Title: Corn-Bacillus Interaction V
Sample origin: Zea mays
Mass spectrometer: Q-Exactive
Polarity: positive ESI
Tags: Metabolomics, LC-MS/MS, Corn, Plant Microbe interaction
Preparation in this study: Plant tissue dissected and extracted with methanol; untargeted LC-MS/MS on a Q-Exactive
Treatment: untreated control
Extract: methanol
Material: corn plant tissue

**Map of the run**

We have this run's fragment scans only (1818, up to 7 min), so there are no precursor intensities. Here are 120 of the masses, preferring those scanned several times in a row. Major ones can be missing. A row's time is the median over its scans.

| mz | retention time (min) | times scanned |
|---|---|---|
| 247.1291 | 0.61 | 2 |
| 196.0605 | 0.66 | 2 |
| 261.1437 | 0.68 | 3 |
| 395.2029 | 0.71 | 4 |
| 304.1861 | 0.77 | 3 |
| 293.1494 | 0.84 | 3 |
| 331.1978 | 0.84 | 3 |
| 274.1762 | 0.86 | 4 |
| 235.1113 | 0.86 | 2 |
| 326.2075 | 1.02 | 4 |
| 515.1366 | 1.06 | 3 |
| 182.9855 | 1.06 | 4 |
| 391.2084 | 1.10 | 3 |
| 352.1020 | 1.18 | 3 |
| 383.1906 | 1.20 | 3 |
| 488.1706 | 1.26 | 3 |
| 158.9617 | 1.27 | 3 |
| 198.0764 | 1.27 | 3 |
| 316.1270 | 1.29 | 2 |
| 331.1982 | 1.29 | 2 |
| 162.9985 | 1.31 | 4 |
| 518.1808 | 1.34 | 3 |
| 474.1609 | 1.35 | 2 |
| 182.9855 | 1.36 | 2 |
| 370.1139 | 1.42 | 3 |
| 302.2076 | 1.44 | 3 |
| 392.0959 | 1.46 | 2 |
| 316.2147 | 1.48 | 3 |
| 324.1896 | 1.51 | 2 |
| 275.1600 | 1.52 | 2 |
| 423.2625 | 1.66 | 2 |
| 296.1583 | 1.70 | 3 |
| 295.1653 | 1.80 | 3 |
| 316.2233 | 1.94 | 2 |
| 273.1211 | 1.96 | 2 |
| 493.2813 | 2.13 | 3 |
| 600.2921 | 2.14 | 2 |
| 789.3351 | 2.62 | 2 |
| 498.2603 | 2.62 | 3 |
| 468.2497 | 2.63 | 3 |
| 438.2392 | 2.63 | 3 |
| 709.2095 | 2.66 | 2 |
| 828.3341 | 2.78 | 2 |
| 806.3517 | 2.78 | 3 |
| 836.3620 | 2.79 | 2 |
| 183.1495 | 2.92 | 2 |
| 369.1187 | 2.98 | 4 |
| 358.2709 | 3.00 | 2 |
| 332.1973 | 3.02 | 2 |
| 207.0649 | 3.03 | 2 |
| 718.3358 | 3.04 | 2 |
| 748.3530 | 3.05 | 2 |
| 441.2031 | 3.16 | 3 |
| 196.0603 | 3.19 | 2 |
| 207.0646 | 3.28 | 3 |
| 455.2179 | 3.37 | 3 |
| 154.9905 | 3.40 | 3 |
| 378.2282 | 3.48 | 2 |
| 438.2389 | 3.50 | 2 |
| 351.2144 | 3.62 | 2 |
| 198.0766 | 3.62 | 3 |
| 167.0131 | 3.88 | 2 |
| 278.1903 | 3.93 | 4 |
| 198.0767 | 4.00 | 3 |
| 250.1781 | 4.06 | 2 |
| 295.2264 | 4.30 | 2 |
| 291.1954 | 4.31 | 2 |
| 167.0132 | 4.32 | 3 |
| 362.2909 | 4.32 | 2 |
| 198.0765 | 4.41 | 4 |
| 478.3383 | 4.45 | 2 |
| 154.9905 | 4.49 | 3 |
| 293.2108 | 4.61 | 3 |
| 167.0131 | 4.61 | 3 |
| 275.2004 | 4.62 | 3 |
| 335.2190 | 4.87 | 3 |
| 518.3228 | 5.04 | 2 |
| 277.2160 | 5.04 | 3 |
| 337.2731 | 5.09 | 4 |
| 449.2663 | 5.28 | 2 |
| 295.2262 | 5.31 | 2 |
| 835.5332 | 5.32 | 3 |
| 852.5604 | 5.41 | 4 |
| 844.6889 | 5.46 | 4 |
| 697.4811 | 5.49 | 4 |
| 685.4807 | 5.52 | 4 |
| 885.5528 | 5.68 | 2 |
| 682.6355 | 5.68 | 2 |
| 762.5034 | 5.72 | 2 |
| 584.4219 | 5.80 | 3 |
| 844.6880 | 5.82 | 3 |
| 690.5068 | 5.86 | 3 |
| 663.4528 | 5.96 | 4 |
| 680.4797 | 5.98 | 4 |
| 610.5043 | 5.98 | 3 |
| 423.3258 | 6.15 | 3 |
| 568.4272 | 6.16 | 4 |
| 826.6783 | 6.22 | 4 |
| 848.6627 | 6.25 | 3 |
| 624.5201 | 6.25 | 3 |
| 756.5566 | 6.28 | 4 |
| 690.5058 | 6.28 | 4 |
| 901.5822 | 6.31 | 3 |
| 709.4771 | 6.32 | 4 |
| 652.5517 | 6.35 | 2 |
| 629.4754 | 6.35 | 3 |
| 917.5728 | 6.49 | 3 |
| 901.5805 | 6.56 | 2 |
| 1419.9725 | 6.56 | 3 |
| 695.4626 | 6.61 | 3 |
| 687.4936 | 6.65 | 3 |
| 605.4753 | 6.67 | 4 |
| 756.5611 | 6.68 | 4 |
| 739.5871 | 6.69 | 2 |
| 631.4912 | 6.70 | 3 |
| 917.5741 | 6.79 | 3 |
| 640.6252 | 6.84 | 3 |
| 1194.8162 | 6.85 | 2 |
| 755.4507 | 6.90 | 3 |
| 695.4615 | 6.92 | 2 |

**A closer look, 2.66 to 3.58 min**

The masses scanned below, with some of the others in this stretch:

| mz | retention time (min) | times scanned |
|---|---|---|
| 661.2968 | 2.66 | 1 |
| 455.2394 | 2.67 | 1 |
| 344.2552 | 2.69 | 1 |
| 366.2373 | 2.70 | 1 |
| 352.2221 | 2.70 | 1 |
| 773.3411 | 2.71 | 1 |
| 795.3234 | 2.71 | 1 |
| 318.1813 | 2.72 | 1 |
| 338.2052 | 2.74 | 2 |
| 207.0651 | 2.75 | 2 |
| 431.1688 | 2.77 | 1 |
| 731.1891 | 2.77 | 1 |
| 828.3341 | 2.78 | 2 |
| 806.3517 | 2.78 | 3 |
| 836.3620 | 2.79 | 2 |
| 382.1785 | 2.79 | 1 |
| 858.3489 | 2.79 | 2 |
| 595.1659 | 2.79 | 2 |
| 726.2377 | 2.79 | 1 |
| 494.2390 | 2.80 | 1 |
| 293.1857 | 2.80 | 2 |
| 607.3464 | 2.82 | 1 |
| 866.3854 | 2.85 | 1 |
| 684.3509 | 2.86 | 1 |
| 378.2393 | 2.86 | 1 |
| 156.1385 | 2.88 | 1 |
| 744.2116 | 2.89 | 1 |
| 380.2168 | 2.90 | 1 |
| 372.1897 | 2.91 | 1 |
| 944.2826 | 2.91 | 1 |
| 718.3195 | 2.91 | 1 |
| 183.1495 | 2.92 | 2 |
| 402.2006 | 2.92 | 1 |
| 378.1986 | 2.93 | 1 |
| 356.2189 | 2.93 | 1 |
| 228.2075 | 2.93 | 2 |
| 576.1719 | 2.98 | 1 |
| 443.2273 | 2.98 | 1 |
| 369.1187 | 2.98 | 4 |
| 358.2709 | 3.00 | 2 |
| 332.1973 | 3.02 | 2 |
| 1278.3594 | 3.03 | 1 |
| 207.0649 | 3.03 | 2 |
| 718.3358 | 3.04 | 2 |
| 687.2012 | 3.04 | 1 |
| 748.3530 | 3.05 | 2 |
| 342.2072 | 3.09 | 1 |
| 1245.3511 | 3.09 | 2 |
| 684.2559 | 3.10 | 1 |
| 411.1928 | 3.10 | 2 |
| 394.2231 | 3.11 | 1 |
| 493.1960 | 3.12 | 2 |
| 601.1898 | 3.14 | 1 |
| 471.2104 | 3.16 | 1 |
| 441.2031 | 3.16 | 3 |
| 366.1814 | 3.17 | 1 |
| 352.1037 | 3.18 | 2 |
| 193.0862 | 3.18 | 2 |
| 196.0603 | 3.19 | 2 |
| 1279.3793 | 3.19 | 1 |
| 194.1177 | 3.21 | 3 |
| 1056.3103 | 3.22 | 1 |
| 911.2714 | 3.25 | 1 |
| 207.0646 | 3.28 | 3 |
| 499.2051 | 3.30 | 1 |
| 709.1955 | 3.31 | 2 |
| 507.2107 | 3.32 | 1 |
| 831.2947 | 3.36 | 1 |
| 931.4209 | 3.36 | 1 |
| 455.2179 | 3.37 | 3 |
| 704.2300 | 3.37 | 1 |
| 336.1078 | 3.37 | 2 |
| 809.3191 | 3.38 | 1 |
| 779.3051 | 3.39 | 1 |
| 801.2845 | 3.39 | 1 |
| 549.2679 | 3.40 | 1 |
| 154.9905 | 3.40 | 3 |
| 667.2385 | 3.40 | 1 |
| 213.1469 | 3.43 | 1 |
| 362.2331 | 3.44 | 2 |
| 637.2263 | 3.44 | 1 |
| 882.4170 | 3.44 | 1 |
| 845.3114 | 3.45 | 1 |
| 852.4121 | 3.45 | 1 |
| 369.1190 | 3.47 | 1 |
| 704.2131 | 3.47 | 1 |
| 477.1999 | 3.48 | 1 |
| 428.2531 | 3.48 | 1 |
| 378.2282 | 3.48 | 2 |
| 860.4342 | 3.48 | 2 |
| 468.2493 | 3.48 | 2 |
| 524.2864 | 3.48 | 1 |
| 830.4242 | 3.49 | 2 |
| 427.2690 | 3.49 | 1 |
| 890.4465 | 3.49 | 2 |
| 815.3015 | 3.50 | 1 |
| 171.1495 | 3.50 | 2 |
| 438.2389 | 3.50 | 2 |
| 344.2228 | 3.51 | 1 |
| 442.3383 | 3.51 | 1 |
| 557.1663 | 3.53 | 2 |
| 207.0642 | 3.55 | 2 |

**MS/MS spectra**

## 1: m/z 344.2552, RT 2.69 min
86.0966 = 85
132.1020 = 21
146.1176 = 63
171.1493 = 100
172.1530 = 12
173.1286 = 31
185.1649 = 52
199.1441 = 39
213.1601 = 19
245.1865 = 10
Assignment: Ion C17H34N3O4+, likely [M+H]+ of C17H33N3O4; structure open. Confidence 0.97. Class: Polypeptides.
Annotated peaks:
- 86.0966: C5H12N+
- 132.1020: C6H14NO2+
- 146.1176: C7H16NO2+
- 171.1493: C9H19N2O+
- 173.1286: C8H17N2O2+
- 185.1649: C10H21N2O+
- 199.1441: C10H19N2O2+
- 213.1601: C11H21N2O2+
- 245.1865: C12H25N2O3+

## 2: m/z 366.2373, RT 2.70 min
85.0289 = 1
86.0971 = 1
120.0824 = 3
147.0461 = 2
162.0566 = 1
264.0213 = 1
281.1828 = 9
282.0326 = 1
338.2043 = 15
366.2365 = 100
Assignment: Comes out with scan 1, and the two masses fit one molecule, C17H33N3O4, as [M+H]+ there and [M+Na]+ here. So this ion is probably C17H33N3NaO4+.
Annotated peaks:
- 85.0289: C4H5O2+
- 86.0971: C5H12N+
- 281.1828: C13H26N2NaO3+
- 338.2043: C15H29N3NaO4+
- 366.2365: C17H33N3NaO4+ (precursor)

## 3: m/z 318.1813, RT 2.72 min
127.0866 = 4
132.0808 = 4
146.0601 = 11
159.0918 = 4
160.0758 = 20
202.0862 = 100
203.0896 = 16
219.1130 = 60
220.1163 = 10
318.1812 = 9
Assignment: Ion C17H24N3O3+, likely [M+H]+ of C17H23N3O3; structure open. Confidence 1.00.
Structure candidates for C17H23N3O3 [M+H]+, most likely first:
- 20% COC(=O)C(Cc1c[nH]c2ccccc12)NC(=O)C(N)C(C)C (in silico)
- 80% something else
Annotated peaks:
- 132.0808: C9H10N+
- 146.0601: C9H8NO+
- 159.0918: C10H11N2+
- 160.0758: C10H10NO+
- 202.0862: C12H12NO2+
- 219.1130: C12H15N2O2+
- 318.1812: C17H24N3O3+ (precursor)

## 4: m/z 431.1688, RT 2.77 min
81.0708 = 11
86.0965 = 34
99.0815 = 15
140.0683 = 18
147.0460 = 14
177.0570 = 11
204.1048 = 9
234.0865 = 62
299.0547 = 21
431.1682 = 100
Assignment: Small ions: 99.0815 C6H11O+, 86.0965 C5H12N+, 81.0708 C6H9+. Often a marker: 86.0965 (leucine or isoleucine immonium); isomers are possible.

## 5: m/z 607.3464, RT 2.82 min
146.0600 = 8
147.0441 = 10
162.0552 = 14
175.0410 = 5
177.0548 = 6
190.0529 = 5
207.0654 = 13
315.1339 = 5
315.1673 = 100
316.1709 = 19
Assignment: Ion C32H48N4NaO6+, likely [2M+Na]+ of C16H24N2O3; structure open. Confidence 0.93. Class: Carboxylic acids and derivatives. This ion alone may not settle the call.
Annotated peaks:
- 146.0600: C9H8NO+
- 147.0441: C9H7O2+
- 162.0552: C9H8NO2+
- 177.0548: C10H9O3+

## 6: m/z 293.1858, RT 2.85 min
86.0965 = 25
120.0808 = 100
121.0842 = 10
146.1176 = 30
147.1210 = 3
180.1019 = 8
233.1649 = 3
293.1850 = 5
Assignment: Appears at about the same time as scan 5, and the two masses fit one molecule, C16H24N2O3, as [2M+Na]+ there and [M+H]+ here. So this ion is probably C16H25N2O3+.
Structure candidates for C16H24N2O3 [M+H]+, most likely first:
- 46% COC(=O)C(CC(C)C)NC(=O)C(N)Cc1ccccc1
- 7% COC(=O)C(Cc1ccccc1)NC(=O)C(N)CC(C)C
- 3% CCC(C)C(NC(=O)C(N)Cc1ccccc1)C(=O)OC (in silico)
- 44% something else
Annotated peaks:
- 86.0965: C5H12N+
- 120.0808: C8H10N+
- 146.1176: C7H16NO2+
- 180.1019: C10H14NO2+
- 293.1850: C16H25N2O3+ (precursor)

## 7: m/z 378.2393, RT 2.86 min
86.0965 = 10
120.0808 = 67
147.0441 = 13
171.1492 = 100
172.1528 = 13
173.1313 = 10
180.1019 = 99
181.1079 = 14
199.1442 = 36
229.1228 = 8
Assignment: Ion C20H32N3O4+, likely [M+H]+ of C20H31N3O4; structure open. Confidence 0.97. Class: Polypeptides.
Structure candidates for C20H31N3O4 [M+H]+, most likely first:
- 21% COC(=O)C(Cc1ccccc1)NC(=O)C(NC(=O)C(N)C(C)C)C(C)C (in silico)
- 79% something else
Annotated peaks:
- 86.0965: C5H12N+
- 120.0808: C8H10N+
- 147.0441: C9H7O2+
- 171.1492: C9H19N2O+
- 173.1313: C13H17+
- 180.1019: C10H14NO2+
- 199.1442: C10H19N2O2+
- 229.1228: C15H17O2+

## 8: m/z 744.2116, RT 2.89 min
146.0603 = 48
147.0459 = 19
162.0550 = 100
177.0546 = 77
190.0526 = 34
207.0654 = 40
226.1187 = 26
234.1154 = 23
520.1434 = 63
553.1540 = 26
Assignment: Unassigned.

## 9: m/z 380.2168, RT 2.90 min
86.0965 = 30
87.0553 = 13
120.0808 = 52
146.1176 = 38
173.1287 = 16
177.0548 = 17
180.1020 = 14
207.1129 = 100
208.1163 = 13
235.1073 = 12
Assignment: Ion C19H30N3O5+, likely [M+H]+ of C19H29N3O5; structure open. Confidence 0.98.
Structure candidates for C19H29N3O5 [M+H]+, most likely first:
- 14% COC(=O)C(CC(C)C)NC(=O)C(Cc1ccccc1)NC(=O)C(N)CO (in silico)
- 9% CCC(C)C(NC(=O)C(Cc1ccccc1)NC(=O)C(N)CO)C(=O)OC (in silico)
- 77% something else
Annotated peaks:
- 86.0965: C5H12N+
- 87.0553: C3H7N2O+
- 120.0808: C8H10N+
- 146.1176: C7H16NO2+
- 173.1287: C8H17N2O2+
- 177.0548: C10H9O3+
- 180.1020: C10H14NO2+
- 207.1129: C11H15N2O2+
- 235.1073: C12H15N2O3+

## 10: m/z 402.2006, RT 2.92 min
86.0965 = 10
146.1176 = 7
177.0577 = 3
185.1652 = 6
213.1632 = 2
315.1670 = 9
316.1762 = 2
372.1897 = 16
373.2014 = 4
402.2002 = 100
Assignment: Appears at about the same time as scan 9, and together they fit one molecule, C19H29N3O5, as [M+H]+ there and [M+Na]+ here. So this ion is probably C19H29N3NaO5+.
Annotated peaks:
- 86.0965: C5H12N+
- 146.1176: C7H16NO2+
- 177.0577: C13H7N+•
- 185.1652: C10H21N2O+
- 213.1632: C16H21+
- 315.1670: C16H24N2NaO3+
- 372.1897: C18H27N3NaO4+
- 402.2002: C19H29N3NaO5+ (precursor)

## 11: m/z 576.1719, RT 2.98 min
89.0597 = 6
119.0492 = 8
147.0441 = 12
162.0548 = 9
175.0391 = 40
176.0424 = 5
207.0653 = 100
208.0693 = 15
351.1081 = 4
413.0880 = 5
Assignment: Composition C27H30NO13+; not identified further. Confidence 0.97.
Annotated peaks:
- 89.0597: C4H9O2+
- 119.0492: C8H7O+
- 147.0441: C9H7O2+
- 162.0548: C9H8NO2+
- 175.0391: C10H7O3+
- 207.0653: C11H11O4+
- 413.0880: C21H17O9+

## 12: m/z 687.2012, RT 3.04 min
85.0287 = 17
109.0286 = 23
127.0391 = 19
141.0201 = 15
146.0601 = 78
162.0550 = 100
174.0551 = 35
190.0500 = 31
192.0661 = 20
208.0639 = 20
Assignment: Small ions: 85.0287 C4H5O2+.

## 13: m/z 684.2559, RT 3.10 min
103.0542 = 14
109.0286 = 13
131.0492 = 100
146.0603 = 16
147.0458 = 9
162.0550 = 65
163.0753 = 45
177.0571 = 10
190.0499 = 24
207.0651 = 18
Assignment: Small ions: 103.0542 C8H7+.

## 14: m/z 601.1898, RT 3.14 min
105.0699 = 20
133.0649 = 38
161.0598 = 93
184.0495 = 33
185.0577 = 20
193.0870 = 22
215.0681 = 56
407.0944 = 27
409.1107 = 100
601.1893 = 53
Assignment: Ion C28H34NaO13+, likely [M+Na]+ of C28H34O13; structure open. Confidence 0.97.
Structure candidates for C28H34O13 [M+Na]+, most likely first:
- 15% COc1cc(C=CCOC2OC(COC(=O)C=Cc3cc(OC)c(O)c(OC)c3)C(O)C(O)C2O)cc(OC)c1O (in silico)
- 85% something else
Annotated peaks:
- 105.0699: C8H9+
- 133.0649: C9H9O+
- 161.0598: C10H9O2+
- 184.0495: C10H9NaO2+•
- 185.0577: C10H10NaO2+
- 193.0870: C11H13O3+
- 215.0681: C11H12NaO3+
- 601.1893: C28H34NaO13+ (precursor)

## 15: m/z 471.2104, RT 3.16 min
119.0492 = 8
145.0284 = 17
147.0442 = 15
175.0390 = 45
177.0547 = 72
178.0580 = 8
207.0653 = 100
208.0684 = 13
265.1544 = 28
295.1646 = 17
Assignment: Ion C25H31N2O7+, likely [M+H]+ of C25H30N2O7; structure open. Confidence 0.99.
Structure candidates for C25H30N2O7 [M+H]+, most likely first:
- 16% COc1cc(C=CC(=O)NCCCCNC(=O)C=Cc2cc(OC)c(O)c(OC)c2)ccc1O (in silico)
- 3% COc1cc(C=CC(=O)N(CCCCN)C(=O)C=Cc2cc(OC)c(O)c(OC)c2)ccc1O (in silico)
- 81% something else
Annotated peaks:
- 119.0492: C8H7O+
- 145.0284: C9H5O2+
- 147.0442: C9H7O2+
- 175.0390: C10H7O3+
- 177.0547: C10H9O3+
- 207.0653: C11H11O4+
- 265.1544: C14H21N2O3+
- 295.1646: C15H23N2O4+

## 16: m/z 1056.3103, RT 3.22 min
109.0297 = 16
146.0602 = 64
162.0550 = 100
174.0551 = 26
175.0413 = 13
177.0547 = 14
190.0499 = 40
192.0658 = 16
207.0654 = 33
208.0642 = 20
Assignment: Ion C48H54N3O24+, likely [2M+NH4]+ of C24H25NO12; structure open. This ion alone may not settle the call. Confidence 0.74.
Annotated peaks:
- 146.0602: C9H8NO+
- 162.0550: C9H8NO2+
- 174.0551: C10H8NO2+
- 177.0547: C10H9O3+
- 190.0499: C10H8NO3+
- 192.0658: C10H10NO3+
- 207.0654: C11H11O4+
- 208.0642: C13H8N2O+•

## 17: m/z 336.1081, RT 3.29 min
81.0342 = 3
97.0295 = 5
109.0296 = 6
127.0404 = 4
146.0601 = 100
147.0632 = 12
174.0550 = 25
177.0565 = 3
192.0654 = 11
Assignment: Composition C16H18NO7+; not identified further. Confidence 1.00.
Structure candidates for C16H19NO8 [M+H-H2O]+, most likely first:
- 8% 2-oxindole-3-acetyl-glucose, O=C(CC1C(=O)Nc2ccccc21)OC1OC(CO)C(O)C(O)C1O
- 5% O=C(CC1C(=O)Nc2ccccc21)OCC1OC(O)C(O)C(O)C1O (in silico)
- 87% something else
Annotated peaks:
- 97.0295: C5H5O2+
- 109.0296: C6H5O2+
- 146.0601: C9H8NO+
- 174.0550: C10H8NO2+
- 192.0654: C10H10NO3+

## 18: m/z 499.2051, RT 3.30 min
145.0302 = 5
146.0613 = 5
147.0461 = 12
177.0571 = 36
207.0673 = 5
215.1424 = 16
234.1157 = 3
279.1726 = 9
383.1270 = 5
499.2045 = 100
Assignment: Not annotated.

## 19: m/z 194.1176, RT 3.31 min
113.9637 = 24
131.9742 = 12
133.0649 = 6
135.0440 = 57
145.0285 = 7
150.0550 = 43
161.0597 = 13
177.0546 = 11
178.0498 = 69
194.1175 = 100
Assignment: Composition C11H16NO2+; not identified further.

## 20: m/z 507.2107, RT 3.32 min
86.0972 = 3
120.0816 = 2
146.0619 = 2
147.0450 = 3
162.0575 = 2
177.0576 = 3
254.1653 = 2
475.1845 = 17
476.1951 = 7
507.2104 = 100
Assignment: Mass differences fit CH4O to 475.1845. Small ions: 120.0816 C8H10N+, 86.0972 C5H12N+. Often a marker: 86.0972 (leucine or isoleucine immonium); isomers are possible.

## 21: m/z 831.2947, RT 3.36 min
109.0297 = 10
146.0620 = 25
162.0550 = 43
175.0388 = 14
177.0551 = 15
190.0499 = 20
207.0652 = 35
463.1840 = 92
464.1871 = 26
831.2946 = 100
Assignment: Ion formula probably C41H48N2NaO15+. This ion alone may not settle the call. Confidence 0.82.
Annotated peaks:
- 162.0550: C9H8NO2+
- 175.0388: C10H7O3+
- 177.0551: C10H9O3+
- 190.0499: C10H8NO3+
- 207.0652: C11H11O4+
- 831.2946: C41H48N2NaO15+ (precursor)

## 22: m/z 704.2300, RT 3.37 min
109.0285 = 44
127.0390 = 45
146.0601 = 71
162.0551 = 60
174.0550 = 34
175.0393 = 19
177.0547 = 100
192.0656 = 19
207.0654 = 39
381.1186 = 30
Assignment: Unassigned.

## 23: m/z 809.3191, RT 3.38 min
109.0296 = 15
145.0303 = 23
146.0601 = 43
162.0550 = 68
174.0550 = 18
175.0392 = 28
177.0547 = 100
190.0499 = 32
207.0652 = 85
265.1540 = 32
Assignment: Ion formula probably C41H49N2O15+. A better scan would help confirm this. Confidence 0.69.
Annotated peaks:
- 109.0296: C6H5O2+
- 146.0601: C9H8NO+
- 162.0550: C9H8NO2+
- 174.0550: C10H8NO2+
- 175.0392: C10H7O3+
- 177.0547: C10H9O3+
- 190.0499: C10H8NO3+
- 207.0652: C11H11O4+
- 265.1540: C14H21N2O3+

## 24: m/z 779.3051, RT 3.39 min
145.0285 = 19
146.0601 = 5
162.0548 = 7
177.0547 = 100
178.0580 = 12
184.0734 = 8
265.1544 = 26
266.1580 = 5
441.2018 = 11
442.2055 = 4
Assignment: Ion C40H47N2O14+, likely [M+H]+ of C40H46N2O14; structure open. Confidence 0.87. Class: Cinnamic acids and derivatives.
Annotated peaks:
- 145.0285: C9H5O2+
- 146.0601: C9H8NO+
- 162.0548: C9H8NO2+
- 177.0547: C10H9O3+
- 265.1544: C14H21N2O3+
- 441.2018: C24H29N2O6+

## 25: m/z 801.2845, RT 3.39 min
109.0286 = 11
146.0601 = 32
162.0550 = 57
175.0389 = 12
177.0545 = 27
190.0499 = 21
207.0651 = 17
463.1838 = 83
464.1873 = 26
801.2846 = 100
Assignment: Appears at about the same time as scan 24, and together they fit one molecule, C40H46N2O14, as [M+H]+ there and [M+Na]+ here. That would make the ion C40H46N2NaO14+.
Annotated peaks:
- 109.0286: C6H5O2+
- 146.0601: C9H8NO+
- 162.0550: C9H8NO2+
- 175.0389: C10H7O3+
- 177.0545: C10H9O3+
- 190.0499: C10H8NO3+
- 207.0651: C11H11O4+
- 801.2846: C40H46N2NaO14+ (precursor)

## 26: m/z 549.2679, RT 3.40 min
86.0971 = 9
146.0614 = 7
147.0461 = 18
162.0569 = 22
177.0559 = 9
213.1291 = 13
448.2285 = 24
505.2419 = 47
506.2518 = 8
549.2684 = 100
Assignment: Ion C28H38N4NaO6+, likely [M+Na]+ of C28H38N4O6; structure open. This ion alone may not settle the call. Confidence 0.88.
Annotated peaks:
- 86.0971: C5H12N+
- 177.0559: C10H9O3+
- 549.2684: C28H38N4NaO6+ (precursor)

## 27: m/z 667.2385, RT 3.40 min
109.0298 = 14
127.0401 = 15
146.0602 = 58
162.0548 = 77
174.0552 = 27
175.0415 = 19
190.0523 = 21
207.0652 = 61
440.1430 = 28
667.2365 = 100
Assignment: Ion formula probably C33H40NaO13+. A better scan would help confirm this.

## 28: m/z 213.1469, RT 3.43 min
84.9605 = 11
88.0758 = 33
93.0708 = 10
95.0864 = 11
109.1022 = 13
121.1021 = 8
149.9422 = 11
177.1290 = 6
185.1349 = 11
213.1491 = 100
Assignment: Ion formula probably C12H21O3+. A better scan would help confirm this.

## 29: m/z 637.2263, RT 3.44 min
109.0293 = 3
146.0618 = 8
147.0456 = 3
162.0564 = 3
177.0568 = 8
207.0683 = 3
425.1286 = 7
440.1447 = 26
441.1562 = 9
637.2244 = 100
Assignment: Ion C32H38NaO12+, likely [M+Na]+ of C32H38O12; structure open. Confidence 0.89.
Structure candidates for C32H38O12 [M+Na]+, most likely first:
- 44% buddlenol C, COc1cc(C(O)C(CO)Oc2c(OC)cc(C3OCC4C(c5cc(OC)c(O)c(OC)c5)OCC34)cc2OC)ccc1O
- 4% COc1cc(C(O)C(OC)Oc2c(OC)cc(C3OCC4C(c5cc(OC)c(O)c(OC)c5)OCC34)cc2OC)ccc1O
- 4% COc1cc(C(O)C(CO)Oc2c(OC)cc(C3OC(c4cc(OC)c(O)c(OC)c4)C4COCC34)cc2OC)ccc1O
- 4% COc1cc(C2OCC3C(c4cc(OC)c(OC(CO)C(O)c5cccc(O)c5OC)c(OC)c4)OCC23)cc(OC)c1O
- 3% COc1ccc(C(O)C(CO)Oc2c(OC)cc(C3OCC4C(c5cc(OC)c(O)c(OC)c5)OCC34)cc2OC)cc1O
- 41% something else
Annotated peaks:
- 109.0293: C6H5O2+
- 441.1562: C24H25O8+
- 637.2244: C32H38NaO12+ (precursor)

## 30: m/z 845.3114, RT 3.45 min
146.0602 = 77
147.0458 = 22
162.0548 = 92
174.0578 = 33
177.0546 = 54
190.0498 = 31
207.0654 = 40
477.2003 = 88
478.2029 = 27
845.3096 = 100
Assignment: Unassigned.

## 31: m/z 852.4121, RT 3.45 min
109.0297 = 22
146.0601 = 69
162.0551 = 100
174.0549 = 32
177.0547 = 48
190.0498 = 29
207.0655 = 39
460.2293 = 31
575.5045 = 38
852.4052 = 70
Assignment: Unknown.

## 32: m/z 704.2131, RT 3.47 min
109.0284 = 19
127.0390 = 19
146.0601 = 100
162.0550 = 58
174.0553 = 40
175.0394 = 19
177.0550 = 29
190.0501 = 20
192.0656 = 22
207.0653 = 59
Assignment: Not annotated.

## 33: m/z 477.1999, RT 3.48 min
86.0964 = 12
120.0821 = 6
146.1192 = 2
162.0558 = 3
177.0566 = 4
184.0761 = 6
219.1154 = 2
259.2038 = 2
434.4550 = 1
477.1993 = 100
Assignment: Small ions: 86.0964 C5H12N+.

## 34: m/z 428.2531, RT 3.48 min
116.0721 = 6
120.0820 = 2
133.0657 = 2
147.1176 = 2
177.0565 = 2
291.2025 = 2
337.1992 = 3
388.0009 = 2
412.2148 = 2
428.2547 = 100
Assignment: Ion C22H35N3NaO4+, likely [M+Na]+ of C22H35N3O4; structure open. Confidence 0.86. Class: Polypeptides. This ion alone may not settle the call.
Annotated peaks:
- 120.0820: C8H10N+
- 133.0657: C9H9O+
- 147.1176: C11H15+
- 177.0565: C13H7N+•
- 291.2025: C15H28N2NaO2+
- 428.2547: C22H35N3NaO4+ (precursor)

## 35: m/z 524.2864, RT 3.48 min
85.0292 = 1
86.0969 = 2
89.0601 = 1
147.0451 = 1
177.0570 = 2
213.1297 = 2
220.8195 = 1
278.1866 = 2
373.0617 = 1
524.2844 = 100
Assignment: Ion C26H39N5NaO5+, likely [M+Na]+ of C26H39N5O5; structure open. This ion alone may not settle the call. Confidence 0.83.
Annotated peaks:
- 85.0292: C4H5O2+
- 86.0969: C5H12N+
- 147.0451: C9H7O2+
- 177.0570: C13H7N+•
- 524.2844: C26H39N5NaO5+ (precursor)

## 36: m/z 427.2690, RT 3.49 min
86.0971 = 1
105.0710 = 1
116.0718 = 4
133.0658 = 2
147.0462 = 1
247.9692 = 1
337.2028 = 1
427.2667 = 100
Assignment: Small ions: 116.0718 C5H10NO2+, 105.0710 C8H9+, 86.0971 C5H12N+. Often a marker: 86.0971 (leucine or isoleucine immonium); isomers are possible.

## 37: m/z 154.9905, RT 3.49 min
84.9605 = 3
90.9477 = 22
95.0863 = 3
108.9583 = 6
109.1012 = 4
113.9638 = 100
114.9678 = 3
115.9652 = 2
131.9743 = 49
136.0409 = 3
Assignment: Likely inorganic or metal-containing ion. Confidence 0.80.

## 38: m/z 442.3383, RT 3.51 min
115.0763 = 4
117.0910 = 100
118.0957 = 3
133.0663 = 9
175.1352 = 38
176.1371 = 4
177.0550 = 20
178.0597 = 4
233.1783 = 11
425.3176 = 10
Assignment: Composition C21H48NO8+; not identified further. Confidence 1.00. Class: Organooxygen compounds.
Annotated peaks:
- 115.0763: C6H11O2+
- 117.0910: C6H13O2+
- 175.1352: C12H17N+•
- 233.1783: C15H23NO+•

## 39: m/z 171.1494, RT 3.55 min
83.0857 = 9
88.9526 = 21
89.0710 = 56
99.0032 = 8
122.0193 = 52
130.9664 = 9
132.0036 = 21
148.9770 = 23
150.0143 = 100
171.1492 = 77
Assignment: Ion formula probably C9H19N2O+. The call may need more than this one scan. Some main peaks are unassigned, so the spectrum may be mixed.

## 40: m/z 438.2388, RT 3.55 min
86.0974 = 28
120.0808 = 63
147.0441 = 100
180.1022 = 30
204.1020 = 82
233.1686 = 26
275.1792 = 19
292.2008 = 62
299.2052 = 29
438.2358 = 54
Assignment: Likely Dicoumaroyl Spermidine, O=C(C=Cc1ccc(O)cc1)NCCCCNCCCNC(=O)C=Cc1ccc(O)cc1 or a close isomer (C25H31N3O4, [M+H]+). Confidence 0.78.
Structure candidates for C25H31N3O4 [M+H]+, most likely first:
- 28% Dicoumaroyl Spermidine, O=C(C=Cc1ccc(O)cc1)NCCCCNCCCNC(=O)C=Cc1ccc(O)cc1
- 14% O=C1CC(c2ccc(O)cc2)NCCCN(C(=O)C=Cc2ccc(O)cc2)CCCCN1
- 58% something else
Annotated peaks:
- 86.0974: C5H12N+
- 120.0808: C8H10N+
- 147.0441: C9H7O2+
- 180.1022: C10H14NO2+
- 204.1020: C12H14NO2+
- 275.1792: C21H23+
- 292.2008: C16H26N3O2+
- 438.2358: C25H32N3O4+ (precursor)

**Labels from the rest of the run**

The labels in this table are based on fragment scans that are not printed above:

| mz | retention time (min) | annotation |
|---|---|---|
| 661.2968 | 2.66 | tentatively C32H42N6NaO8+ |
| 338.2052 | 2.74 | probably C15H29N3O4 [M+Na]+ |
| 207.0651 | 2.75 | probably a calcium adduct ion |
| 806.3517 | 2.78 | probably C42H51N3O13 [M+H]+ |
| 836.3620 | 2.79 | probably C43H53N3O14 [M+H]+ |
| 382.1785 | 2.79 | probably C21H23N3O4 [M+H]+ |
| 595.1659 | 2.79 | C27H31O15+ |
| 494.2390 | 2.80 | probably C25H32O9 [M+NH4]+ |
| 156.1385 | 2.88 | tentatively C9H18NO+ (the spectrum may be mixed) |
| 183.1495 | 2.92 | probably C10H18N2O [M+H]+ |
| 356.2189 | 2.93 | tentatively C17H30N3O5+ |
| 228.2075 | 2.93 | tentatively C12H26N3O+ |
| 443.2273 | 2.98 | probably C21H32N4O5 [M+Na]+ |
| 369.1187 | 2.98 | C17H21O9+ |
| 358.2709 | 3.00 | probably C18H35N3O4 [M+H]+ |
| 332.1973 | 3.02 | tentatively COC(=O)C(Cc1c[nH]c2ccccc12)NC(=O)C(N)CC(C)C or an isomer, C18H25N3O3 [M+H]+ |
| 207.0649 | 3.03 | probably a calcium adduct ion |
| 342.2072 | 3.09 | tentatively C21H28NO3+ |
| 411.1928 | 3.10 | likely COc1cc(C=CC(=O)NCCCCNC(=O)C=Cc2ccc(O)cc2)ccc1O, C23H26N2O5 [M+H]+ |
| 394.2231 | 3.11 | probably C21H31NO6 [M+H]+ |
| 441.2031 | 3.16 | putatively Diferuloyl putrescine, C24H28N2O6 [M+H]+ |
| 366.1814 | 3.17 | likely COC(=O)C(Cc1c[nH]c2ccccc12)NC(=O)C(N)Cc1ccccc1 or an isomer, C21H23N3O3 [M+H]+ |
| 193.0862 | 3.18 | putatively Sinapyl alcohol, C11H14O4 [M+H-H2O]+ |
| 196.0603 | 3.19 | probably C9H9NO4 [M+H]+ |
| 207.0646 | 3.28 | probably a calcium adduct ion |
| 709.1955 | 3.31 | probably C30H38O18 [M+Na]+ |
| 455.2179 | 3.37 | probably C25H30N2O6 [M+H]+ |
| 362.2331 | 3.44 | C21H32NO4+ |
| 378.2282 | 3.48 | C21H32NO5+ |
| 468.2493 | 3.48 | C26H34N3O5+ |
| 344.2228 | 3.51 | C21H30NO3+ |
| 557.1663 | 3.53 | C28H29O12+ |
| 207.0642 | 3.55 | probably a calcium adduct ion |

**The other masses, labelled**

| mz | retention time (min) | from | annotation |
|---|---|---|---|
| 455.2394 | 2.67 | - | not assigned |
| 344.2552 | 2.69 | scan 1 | probably C17H33N3O4 [M+H]+ |
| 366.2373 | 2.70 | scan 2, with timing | probably [M+Na]+ of the molecule that gives 344.2552 (C17H33N3O4) |
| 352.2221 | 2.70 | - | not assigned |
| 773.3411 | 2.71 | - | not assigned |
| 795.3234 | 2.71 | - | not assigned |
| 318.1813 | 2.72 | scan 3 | probably C17H23N3O3 [M+H]+ |
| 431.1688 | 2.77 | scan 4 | not assigned |
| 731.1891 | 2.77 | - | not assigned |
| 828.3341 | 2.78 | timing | probably [M+Na]+ of the molecule that gives 806.3517 (C42H51N3O13) |
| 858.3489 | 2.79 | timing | probably [M+Na]+ of the molecule that gives 836.3620 (C43H53N3O14) |
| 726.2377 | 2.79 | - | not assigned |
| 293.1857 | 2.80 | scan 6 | probably C16H24N2O3 [M+H]+ |
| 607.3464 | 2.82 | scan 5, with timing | probably [2M+Na]+ of the molecule that gives 293.1857 (C16H24N2O3) |
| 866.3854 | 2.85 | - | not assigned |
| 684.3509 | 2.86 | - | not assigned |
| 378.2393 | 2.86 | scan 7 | probably C20H31N3O4 [M+H]+ |
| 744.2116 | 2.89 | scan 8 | not assigned |
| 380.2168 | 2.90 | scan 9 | probably C19H29N3O5 [M+H]+ |
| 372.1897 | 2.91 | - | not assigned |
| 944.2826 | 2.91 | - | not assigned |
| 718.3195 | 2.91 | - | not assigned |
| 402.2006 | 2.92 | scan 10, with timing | probably [M+Na]+ of the molecule that gives 380.2168 (C19H29N3O5) |
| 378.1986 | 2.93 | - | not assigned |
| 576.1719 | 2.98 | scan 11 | C27H30NO13+ |
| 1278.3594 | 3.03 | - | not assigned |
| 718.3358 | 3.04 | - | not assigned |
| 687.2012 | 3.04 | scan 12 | not assigned |
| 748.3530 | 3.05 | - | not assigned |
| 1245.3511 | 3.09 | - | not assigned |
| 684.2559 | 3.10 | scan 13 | not assigned |
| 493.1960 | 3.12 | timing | probably [M+Na]+ of the molecule that gives 471.2104 (C25H30N2O7) |
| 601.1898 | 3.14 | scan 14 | probably C28H34O13 [M+Na]+ |
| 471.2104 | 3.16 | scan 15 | probably C25H30N2O7 [M+H]+ |
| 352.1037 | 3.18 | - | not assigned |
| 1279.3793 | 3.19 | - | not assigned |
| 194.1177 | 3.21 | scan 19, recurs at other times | probably C11H16NO2+ (perhaps background, or a peak's tail) |
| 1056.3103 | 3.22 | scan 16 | probably C24H25NO12 [2M+NH4]+ |
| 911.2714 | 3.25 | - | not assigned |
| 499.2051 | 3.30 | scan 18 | not assigned |
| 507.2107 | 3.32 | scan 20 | not assigned |
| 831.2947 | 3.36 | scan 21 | tentatively C41H48N2NaO15+ |
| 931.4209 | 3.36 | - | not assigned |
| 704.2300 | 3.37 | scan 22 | not assigned |
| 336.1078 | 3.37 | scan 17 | C16H18NO7+ |
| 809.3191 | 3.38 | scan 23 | tentatively C41H49N2O15+ |
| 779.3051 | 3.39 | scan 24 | probably C40H46N2O14 [M+H]+ |
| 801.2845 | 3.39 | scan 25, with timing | probably [M+Na]+ of the molecule that gives 779.3051 (C40H46N2O14) |
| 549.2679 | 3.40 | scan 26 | probably C28H38N4O6 [M+Na]+ |
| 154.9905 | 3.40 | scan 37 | probably an inorganic or metal-containing ion |
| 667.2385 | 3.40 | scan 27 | tentatively C33H40NaO13+ |
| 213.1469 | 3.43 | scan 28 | tentatively C12H21O3+ |
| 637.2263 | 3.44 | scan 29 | probably C32H38O12 [M+Na]+ |
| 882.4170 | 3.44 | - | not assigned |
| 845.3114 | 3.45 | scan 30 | not assigned |
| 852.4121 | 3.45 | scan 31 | not assigned |
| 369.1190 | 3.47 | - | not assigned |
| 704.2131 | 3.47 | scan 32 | not assigned |
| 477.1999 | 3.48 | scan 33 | not assigned |
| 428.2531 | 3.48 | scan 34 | probably C22H35N3O4 [M+Na]+ |
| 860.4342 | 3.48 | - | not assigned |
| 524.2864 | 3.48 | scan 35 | probably C26H39N5O5 [M+Na]+ |
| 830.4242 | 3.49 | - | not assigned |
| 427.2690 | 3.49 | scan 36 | not assigned |
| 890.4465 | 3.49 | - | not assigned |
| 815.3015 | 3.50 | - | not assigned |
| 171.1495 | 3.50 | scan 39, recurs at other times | tentatively C9H19N2O+ (the spectrum may be mixed) (perhaps background, or a peak's tail) |
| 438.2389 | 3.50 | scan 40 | likely Dicoumaroyl Spermidine or an isomer, C25H31N3O4 [M+H]+ |
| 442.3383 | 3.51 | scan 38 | C21H48NO8+ |

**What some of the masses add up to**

- At 2.69 min, 2 masses probably come from one molecule, C17H33N3O4: 344.2552 [M+H]+ and 366.2373 [M+Na]+.
- At 2.78 min, 2 masses probably come from one molecule, C42H51N3O13: 806.3517 [M+H]+ and 828.3341 [M+Na]+.
- At 2.79 min, 2 masses probably come from one molecule, C43H53N3O14: 836.3620 [M+H]+ and 858.3489 [M+Na]+.
- At 2.80 min, 2 masses probably come from one molecule, C16H24N2O3: 293.1857 [M+H]+ and 607.3464 [2M+Na]+.
- At 2.90 min, 2 masses probably come from one molecule, C19H29N3O5: 380.2168 [M+H]+ and 402.2006 [M+Na]+.
- At 3.16 min, 2 masses probably come from one molecule, C25H30N2O7: 471.2104 [M+H]+ and 493.1960 [M+Na]+.
- At 3.39 min, 2 masses probably come from one molecule, C40H46N2O14: 779.3051 [M+H]+ and 801.2845 [M+Na]+.